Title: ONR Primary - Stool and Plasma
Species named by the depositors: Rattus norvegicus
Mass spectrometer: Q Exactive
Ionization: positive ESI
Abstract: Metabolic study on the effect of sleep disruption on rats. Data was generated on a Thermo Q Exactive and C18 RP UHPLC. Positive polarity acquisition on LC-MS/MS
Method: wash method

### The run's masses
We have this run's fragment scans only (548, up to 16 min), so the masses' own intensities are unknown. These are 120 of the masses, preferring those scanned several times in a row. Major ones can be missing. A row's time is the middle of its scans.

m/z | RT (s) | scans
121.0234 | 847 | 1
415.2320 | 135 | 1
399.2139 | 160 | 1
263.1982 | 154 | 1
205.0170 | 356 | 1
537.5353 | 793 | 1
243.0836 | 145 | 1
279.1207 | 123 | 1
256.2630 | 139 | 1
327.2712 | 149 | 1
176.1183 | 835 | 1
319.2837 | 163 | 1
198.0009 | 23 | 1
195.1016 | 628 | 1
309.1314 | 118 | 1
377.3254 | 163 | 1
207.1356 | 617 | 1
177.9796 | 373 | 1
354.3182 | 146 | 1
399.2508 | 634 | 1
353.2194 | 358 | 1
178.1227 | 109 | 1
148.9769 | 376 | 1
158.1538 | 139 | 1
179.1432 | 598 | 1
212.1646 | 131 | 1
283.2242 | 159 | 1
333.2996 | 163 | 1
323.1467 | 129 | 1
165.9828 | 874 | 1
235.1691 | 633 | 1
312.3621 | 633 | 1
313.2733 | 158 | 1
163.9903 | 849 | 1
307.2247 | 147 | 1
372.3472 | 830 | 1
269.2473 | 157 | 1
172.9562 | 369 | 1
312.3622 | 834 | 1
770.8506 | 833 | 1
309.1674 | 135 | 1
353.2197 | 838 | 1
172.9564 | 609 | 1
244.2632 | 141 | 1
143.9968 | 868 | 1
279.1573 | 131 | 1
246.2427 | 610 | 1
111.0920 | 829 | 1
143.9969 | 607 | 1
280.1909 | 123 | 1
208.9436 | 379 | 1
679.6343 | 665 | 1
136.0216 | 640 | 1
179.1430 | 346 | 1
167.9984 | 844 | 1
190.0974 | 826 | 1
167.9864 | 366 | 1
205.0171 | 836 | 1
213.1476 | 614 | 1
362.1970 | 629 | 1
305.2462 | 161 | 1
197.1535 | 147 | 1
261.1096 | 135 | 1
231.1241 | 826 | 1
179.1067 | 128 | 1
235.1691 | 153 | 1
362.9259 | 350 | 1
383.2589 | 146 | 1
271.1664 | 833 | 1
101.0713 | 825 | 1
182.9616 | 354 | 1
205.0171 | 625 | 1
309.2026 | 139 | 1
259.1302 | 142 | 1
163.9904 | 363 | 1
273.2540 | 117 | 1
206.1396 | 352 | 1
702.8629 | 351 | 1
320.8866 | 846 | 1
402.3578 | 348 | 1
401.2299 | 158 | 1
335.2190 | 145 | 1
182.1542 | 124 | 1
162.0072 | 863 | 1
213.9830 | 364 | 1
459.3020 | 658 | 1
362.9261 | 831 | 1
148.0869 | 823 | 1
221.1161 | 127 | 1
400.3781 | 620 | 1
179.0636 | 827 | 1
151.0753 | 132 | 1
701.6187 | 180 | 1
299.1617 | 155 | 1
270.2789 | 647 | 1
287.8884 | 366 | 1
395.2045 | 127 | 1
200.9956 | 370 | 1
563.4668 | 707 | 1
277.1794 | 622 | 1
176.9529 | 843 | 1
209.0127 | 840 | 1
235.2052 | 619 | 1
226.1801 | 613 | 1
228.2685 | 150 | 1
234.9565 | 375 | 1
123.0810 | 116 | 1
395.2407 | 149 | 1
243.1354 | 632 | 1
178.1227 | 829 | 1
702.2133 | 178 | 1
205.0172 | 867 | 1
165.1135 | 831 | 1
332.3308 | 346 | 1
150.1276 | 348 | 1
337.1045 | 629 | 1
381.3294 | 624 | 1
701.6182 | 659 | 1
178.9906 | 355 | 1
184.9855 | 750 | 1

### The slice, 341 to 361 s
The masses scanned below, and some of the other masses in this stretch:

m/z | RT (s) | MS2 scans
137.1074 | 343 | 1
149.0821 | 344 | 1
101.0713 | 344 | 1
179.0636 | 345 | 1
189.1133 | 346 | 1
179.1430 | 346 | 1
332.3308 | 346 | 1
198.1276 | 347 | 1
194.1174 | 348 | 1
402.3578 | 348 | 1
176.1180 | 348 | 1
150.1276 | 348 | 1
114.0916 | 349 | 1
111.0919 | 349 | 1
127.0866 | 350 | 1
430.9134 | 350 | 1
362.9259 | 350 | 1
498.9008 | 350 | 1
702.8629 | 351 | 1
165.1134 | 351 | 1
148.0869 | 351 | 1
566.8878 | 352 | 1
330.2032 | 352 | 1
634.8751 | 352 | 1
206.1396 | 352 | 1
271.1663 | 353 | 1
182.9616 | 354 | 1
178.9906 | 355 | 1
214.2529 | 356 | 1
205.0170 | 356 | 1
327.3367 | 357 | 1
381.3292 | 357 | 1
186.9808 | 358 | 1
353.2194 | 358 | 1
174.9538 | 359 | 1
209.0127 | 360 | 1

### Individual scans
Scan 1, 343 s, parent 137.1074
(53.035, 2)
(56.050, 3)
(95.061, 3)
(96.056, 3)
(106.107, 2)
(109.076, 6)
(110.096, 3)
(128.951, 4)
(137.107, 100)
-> Likely formula C8H12N2 ([M+H]+, ion C8H13N2+).
Chance of each structure for C8H12N2 [M+H]+:
  2-ethyl-3,5-dimethylpyrazine, CCc1ncc(C)nc1C 0.44
  2-Methyl-3-propylpyrazine, CCCc1nccnc1C 0.06
  2-cyclobutyl-1-methylimidazole, Cn1ccnc1C1CCC1 0.06
  other 0.44
Peaks:
  m/z 56.050 C3H6N+ (C5H7N lost)
  m/z 95.061 C5H7N2+ (C3H6 lost)
  m/z 109.076 C6H9N2+ (C2H4 lost)
  m/z 110.096 C7H12N+ (HCN lost)
  m/z 137.107 precursor

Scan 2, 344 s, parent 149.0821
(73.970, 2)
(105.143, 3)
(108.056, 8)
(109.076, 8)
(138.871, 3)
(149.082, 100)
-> Composition C7H9N4+; not identified further.
Peaks:
  m/z 108.056 C5H6N3+ (C2H3N lost)
  m/z 109.076 C6H9N2+ (CN2 lost)
  m/z 149.082 precursor

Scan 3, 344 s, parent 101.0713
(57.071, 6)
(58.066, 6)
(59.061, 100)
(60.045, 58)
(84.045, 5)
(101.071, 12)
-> Composition C4H9N2O+; not identified further. Class: Carboxylic acids and derivatives.
Peaks:
  m/z 58.066 C3H8N+ (HNCO lost)
  m/z 59.061 C2H7N2+ (C2H2O lost)
  m/z 60.045 C2H6NO+ (C2H3N lost)
  m/z 84.045 C4H6NO+ (NH3 lost)
  m/z 101.071 precursor

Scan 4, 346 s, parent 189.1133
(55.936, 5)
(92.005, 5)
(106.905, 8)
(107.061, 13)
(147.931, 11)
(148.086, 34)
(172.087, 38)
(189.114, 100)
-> Composition C10H13N4+; not identified further.
Peaks:
  m/z 107.061 C6H7N2+ (C4H6N2 lost)
  m/z 148.086 C8H10N3+ (C2H3N lost)
  m/z 172.087 C10H10N3+ (NH3 lost)
  m/z 189.114 precursor

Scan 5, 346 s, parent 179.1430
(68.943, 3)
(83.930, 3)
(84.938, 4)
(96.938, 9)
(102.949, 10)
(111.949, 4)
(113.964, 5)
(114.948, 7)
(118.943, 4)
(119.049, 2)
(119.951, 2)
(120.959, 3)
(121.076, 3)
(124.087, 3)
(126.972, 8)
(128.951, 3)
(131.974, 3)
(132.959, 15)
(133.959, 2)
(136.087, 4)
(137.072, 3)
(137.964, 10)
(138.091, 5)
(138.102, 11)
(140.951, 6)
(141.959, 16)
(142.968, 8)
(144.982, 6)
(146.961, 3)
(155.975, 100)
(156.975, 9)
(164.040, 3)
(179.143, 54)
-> Ion formula probably C12H19O+. The call may need more than this one scan. Much of the strong signal is not assigned to this ion.

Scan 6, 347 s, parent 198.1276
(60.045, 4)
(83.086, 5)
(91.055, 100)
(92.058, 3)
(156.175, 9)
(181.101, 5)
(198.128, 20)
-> Composition C14H16N+; not identified further. Class: Benzene and substituted derivatives.
Peaks:
  m/z 83.086 C6H11+
  m/z 91.055 C7H7+
  m/z 181.101 C14H13+ (NH3 lost)
  m/z 198.128 precursor

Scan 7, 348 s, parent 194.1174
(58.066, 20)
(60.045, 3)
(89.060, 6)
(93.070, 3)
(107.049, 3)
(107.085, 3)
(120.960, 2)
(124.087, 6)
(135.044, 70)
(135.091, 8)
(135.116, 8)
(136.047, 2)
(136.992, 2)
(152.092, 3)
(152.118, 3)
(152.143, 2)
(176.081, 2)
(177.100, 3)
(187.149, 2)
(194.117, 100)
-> Composition C11H16NO2+; not identified further.
Chance of each structure for C11H16NO2 [M]+:
  (4-carboxyphenyl)methyl-trimethylazanium, C[N+](C)(C)Cc1ccc(C(=O)O)cc1 0.21
  other 0.79
Peaks:
  m/z 58.066 C3H8N+
  m/z 60.045 C2H6NO+
  m/z 93.070 C7H9+
  m/z 107.049 C7H7O+ (C4H9NO lost)
  m/z 135.044 C8H7O2+ (C3H9N lost)
  m/z 194.117 precursor

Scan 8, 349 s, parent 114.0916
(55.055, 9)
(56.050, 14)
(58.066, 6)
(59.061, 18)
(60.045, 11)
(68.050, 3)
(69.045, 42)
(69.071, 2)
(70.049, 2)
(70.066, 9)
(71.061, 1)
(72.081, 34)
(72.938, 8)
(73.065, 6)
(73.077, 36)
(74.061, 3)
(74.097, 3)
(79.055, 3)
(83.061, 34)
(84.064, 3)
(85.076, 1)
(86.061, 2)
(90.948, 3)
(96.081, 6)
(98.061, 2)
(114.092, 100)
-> Likely formula C6H11NO ([M+H]+, ion C6H12NO+).

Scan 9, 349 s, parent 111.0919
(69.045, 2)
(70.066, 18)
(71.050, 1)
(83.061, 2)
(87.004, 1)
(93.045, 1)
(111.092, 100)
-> Composition C6H11N2+; not identified further.
Peaks:
  m/z 69.045 C3H5N2+ (C3H6 lost)
  m/z 70.066 C4H8N+ (C2H3N lost)
  m/z 83.061 C4H7N2+ (C2H4 lost)
  m/z 111.092 precursor

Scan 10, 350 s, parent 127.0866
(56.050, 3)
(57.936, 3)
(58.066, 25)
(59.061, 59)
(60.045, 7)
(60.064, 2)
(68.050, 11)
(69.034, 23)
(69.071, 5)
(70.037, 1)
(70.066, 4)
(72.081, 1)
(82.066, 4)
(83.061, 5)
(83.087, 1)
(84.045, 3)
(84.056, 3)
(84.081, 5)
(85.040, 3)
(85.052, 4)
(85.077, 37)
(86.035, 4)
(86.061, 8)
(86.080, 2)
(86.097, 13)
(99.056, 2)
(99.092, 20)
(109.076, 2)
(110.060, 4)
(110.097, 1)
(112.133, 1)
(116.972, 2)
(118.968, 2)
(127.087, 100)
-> Likely formula C6H10N2O ([M+H]+, ion C6H11N2O+).
Chance of each structure for C6H10N2O [M+H]+:
  2,4-dimethyl-4,5-dihydro-1H-pyrimidin-6-one, CC1=NC(C)CC(=O)N1 0.27
  2-methyl-1,4,5,6-tetrahydro-1,3-diazepin-7-one, CC1=NCCCC(=O)N1 0.06
  other 0.67
Peaks:
  m/z 56.050 C3H6N+ (C3H5NO lost)
  m/z 58.066 C3H8N+ (C3H3NO lost)
  m/z 59.061 C2H7N2+ (C4H4O lost)
  m/z 60.045 C2H6NO+ (C4H5N lost)
  m/z 68.050 C4H6N+ (C2H5NO lost)
  m/z 69.034 C4H5O+ (C2H6N2 lost)
  m/z 69.071 C5H9+ (CH2N2O lost)
  m/z 70.066 C4H8N+ (C2H3NO lost)
  m/z 82.066 C5H8N+ (CH3NO lost)
  m/z 83.061 C4H7N2+ (C2H4O lost)
  m/z 84.045 C4H6NO+ (C2H5N lost)
  m/z 84.081 C5H10N+ (HNCO lost)
  m/z 85.040 C3H5N2O+ (C3H6 lost)
  m/z 85.077 C4H9N2+ (C2H2O lost)
  m/z 86.061 C4H8NO+ (C2H3N lost)
  m/z 99.092 C5H11N2+ (CO lost)
  m/z 109.076 C6H9N2+ (H2O lost)
  m/z 110.060 C6H8NO+ (NH3 lost)
  m/z 127.087 precursor

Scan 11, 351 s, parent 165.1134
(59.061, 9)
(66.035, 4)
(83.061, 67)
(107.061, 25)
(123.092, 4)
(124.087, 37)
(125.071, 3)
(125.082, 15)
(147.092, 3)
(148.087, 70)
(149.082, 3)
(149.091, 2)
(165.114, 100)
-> Composition C8H13N4+; not identified further.
Peaks:
  m/z 59.061 C2H7N2+
  m/z 66.035 C4H4N+ (C4H9N3 lost)
  m/z 83.061 C4H7N2+ (C4H6N2 lost)
  m/z 107.061 C6H7N2+ (C2H6N2 lost)
  m/z 123.092 C7H11N2+ (CH2N2 lost)
  m/z 124.087 C6H10N3+ (C2H3N lost)
  m/z 125.082 C5H9N4+ (C3H4 lost)
  m/z 148.087 C8H10N3+ (NH3 lost)
  m/z 149.082 C7H9N4+ (CH4 lost)
  m/z 165.114 precursor

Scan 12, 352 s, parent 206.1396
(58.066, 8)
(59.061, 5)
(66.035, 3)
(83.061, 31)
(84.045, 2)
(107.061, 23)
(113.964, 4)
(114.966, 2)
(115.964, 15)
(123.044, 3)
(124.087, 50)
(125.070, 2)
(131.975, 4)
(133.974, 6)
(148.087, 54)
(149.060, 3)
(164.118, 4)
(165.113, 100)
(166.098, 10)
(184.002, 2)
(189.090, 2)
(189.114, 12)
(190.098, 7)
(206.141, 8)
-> Composition C10H16N5+; not identified further.
Peaks:
  m/z 58.066 C3H8N+
  m/z 59.061 C2H7N2+
  m/z 83.061 C4H7N2+
  m/z 107.061 C6H7N2+ (C4H9N3 lost)
  m/z 124.087 C6H10N3+ (C4H6N2 lost)
  m/z 148.087 C8H10N3+ (C2H6N2 lost)
  m/z 165.113 C8H13N4+ (C2H3N lost)
  m/z 189.114 C10H13N4+ (NH3 lost)
  m/z 206.141 precursor

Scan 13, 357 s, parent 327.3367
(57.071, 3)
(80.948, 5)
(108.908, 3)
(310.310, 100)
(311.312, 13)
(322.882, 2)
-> Likely formula C20H42N2O ([M+H]+, ion C20H43N2O+).

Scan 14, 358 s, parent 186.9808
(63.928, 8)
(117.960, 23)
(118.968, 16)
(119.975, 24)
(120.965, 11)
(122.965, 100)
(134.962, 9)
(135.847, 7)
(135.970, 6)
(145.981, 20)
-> Reads as inorganic or metal-containing ion.

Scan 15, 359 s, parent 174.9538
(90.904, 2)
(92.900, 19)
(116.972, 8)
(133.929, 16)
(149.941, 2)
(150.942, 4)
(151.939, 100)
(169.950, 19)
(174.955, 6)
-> Reads as inorganic or metal-containing ion.

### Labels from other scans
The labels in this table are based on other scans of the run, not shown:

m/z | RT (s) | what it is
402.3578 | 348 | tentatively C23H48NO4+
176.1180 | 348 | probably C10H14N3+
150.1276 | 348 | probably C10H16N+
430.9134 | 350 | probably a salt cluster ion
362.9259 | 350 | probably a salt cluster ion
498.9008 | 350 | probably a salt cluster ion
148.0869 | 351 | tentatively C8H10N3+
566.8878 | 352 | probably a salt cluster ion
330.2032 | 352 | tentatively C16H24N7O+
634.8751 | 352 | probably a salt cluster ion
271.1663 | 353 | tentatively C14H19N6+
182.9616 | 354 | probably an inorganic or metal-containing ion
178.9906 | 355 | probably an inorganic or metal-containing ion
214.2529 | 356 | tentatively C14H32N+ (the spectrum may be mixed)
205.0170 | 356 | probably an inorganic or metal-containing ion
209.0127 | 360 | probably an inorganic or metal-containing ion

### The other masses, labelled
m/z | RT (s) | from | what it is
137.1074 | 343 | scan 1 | probably C8H12N2 [M+H]+
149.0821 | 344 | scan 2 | C7H9N4+
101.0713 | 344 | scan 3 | C4H9N2O+
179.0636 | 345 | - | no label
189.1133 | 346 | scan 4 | C10H13N4+
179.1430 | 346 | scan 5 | tentatively C12H19O+ (the spectrum may be mixed)
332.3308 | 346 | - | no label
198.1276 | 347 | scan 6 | C14H16N+
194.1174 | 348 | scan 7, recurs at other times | C11H16NO2+ (perhaps background, or a peak's tail)
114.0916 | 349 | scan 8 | probably C6H11NO [M+H]+
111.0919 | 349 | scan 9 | C6H11N2+
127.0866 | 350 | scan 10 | probably C6H10N2O [M+H]+
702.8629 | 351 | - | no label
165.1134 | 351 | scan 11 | C8H13N4+
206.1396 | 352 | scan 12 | C10H16N5+
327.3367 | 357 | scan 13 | probably C20H42N2O [M+H]+
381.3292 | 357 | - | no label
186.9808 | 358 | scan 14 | probably an inorganic or metal-containing ion
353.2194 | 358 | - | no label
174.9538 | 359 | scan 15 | probably an inorganic or metal-containing ion